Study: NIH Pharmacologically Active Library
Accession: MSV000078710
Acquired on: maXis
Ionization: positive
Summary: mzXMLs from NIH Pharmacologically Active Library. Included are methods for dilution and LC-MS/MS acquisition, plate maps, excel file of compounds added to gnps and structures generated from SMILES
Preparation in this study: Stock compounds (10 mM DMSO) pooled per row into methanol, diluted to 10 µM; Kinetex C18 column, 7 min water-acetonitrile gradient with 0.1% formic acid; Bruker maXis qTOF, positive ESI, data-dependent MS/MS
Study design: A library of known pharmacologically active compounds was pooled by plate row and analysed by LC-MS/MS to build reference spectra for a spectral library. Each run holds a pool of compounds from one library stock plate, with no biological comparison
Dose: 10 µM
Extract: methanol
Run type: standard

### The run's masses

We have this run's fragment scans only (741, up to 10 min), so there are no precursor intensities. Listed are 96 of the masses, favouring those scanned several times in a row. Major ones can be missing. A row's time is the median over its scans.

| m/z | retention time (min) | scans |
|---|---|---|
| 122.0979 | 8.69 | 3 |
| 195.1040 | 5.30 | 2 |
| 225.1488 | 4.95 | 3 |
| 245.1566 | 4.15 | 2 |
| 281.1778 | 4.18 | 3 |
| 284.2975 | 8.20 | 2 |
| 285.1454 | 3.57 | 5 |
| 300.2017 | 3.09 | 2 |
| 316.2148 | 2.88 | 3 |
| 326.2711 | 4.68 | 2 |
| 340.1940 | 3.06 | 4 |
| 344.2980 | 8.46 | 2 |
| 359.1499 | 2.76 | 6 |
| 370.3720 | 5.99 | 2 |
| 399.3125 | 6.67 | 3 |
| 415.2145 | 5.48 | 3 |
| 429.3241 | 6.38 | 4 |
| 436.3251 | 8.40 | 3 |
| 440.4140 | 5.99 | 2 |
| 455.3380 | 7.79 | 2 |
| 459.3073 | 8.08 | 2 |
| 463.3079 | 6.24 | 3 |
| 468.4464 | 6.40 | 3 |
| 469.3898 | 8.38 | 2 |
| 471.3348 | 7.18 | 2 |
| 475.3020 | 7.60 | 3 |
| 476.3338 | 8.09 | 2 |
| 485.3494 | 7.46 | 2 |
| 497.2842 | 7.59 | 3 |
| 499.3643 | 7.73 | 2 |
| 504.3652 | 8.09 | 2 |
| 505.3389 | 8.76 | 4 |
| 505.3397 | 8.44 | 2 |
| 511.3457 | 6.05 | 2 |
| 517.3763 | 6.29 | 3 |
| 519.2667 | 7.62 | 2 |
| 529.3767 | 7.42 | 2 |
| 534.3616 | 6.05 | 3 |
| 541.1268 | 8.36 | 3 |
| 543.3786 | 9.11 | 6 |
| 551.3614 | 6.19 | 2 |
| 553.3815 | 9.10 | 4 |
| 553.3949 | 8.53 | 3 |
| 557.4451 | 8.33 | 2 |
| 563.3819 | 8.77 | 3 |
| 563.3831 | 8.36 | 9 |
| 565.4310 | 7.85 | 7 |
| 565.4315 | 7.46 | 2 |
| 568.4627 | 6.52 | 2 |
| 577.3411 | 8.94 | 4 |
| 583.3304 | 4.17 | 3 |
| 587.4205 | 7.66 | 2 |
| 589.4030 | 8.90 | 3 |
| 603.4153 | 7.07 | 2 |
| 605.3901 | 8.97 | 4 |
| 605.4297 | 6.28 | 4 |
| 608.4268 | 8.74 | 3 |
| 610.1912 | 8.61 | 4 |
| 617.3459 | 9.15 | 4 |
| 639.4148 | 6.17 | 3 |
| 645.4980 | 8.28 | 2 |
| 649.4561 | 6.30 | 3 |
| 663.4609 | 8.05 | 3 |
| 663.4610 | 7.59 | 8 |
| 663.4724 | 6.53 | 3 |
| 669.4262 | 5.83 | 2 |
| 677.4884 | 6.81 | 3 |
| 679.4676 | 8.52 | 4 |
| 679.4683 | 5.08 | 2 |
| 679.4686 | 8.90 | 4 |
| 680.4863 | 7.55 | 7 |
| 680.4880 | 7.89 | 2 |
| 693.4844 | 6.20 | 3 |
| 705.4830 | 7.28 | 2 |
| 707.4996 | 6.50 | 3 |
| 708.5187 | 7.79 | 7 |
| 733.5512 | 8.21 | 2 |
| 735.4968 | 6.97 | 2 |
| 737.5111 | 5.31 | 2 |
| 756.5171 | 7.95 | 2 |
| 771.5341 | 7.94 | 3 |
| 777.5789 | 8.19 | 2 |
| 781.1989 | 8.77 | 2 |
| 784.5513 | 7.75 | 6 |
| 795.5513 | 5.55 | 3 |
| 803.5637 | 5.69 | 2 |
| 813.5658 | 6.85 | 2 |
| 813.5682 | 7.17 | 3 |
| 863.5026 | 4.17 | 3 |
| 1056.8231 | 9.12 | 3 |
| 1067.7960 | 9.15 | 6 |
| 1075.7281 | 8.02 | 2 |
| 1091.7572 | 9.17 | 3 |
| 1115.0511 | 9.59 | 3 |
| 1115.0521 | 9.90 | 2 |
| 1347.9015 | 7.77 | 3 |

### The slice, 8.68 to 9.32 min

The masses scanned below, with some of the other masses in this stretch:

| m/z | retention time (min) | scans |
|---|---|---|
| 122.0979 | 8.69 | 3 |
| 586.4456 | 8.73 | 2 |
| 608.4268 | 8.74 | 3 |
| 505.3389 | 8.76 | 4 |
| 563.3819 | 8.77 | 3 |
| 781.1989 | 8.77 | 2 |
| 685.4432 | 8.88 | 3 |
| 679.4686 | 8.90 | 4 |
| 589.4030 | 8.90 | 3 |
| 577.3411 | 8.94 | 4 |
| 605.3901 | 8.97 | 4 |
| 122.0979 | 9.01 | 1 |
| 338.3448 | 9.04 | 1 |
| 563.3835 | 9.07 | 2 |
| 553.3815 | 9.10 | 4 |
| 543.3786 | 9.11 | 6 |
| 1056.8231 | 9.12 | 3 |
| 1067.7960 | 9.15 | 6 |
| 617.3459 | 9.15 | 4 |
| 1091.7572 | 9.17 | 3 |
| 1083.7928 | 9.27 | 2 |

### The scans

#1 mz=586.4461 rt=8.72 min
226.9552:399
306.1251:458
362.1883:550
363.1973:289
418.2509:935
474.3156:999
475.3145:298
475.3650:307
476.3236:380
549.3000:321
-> Tentative composition C36H61NO3P+. A better scan would help confirm this. Confidence 0.72.
Peaks:
- 362.1883 C20H29NO3P+
- 418.2509 C24H37NO3P+
- 474.3156 C28H45NO3P+
- 476.3236 C28H47NO3P+

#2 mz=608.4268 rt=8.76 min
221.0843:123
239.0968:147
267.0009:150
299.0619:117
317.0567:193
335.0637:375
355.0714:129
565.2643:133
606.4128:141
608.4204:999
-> Reads as siloxane background ion. A better scan would help confirm this. Confidence 0.93.

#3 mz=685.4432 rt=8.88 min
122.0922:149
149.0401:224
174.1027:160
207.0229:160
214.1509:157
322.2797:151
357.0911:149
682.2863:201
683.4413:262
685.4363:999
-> Tentative composition C42H63NaO4P+. This ion alone may not settle the call.

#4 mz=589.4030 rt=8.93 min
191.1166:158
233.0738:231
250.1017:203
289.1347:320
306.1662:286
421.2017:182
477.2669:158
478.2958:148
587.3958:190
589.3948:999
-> Tentative composition C33H57N4OS2+. A better scan would help confirm this. Confidence 0.64.
Candidates for C33H56N4OS2 [M+H]+, with the chance of each:
- 26% CCCCCCCCSc1nc(Nc2cc(C(C)(C)C)c(O)c(C(C)(C)C)c2)nc(SCCCCCCCC)n1
- 74% none of these
Peaks:
- 191.1166 C11H15N2O+
- 233.0738 C12H13N2OS+
- 477.2669 C25H41N4OS2+
- 478.2958 C26H44N3OS2+
- 589.3948 precursor

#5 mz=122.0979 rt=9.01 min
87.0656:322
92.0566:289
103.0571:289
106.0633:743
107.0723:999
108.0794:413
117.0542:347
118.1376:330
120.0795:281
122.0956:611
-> [M+H]+ of C8H11N; best candidate, uncertain: N,N-Dimethylaniline, CN(C)c1ccccc1. Confidence 0.56. Likely class: Pyridines and derivatives.
Candidates for C8H11N [M+H]+, with the chance of each:
- 56% N,N-Dimethylaniline, CN(C)c1ccccc1
- 5% 2,4,6-Trimethylpyridine, Cc1cc(C)nc(C)c1
- 39% none of these
Peaks:
- 106.0633 C7H8N+ loss of CH4
- 108.0794 C7H10N+ loss of CH2
- 122.0956 precursor

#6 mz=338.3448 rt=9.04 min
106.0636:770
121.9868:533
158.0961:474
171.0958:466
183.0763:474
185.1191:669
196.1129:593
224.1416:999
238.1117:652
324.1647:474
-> Tentative composition C22H44NO+. A better scan would help confirm this. Much of the strong signal is not assigned to this ion.

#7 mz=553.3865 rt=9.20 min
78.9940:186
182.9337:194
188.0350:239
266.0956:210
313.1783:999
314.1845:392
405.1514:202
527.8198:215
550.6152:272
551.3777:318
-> Tentative composition C30H58NaO5S+. A better scan would help confirm this. Much of the strong signal is not assigned to this ion.

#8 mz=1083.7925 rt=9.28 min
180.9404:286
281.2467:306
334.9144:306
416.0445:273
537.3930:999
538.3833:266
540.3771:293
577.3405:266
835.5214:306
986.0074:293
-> Tentative composition C60H116NaO10S2+. This ion alone may not settle the call. Much of the strong signal is not assigned to this ion.

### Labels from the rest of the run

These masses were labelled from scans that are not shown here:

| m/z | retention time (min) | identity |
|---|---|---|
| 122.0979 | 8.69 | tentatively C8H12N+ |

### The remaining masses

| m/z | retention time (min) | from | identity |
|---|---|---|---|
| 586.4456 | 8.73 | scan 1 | tentatively C36H61NO3P+ |
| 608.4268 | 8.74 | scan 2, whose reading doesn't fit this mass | not assigned |
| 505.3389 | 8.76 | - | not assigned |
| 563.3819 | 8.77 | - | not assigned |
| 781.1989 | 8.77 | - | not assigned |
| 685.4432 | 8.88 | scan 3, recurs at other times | tentatively C42H63NaO4P+ (perhaps background, or a peak's tail) |
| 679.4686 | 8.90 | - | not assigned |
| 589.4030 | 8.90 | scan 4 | tentatively C33H57N4OS2+ |
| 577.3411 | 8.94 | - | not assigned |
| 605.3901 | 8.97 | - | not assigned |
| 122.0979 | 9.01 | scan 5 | tentatively N,N-Dimethylaniline, C8H11N [M+H]+, usually a lab contaminant |
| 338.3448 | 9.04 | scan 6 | tentatively C22H44NO+ (the spectrum may be mixed) |
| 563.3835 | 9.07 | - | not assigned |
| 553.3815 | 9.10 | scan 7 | tentatively C30H58NaO5S+ (the spectrum may be mixed) |
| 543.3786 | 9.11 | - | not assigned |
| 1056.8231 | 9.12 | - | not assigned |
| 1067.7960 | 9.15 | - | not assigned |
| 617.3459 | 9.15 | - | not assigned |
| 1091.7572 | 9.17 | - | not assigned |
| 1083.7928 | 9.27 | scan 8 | tentatively C60H116NaO10S2+ (the spectrum may be mixed) |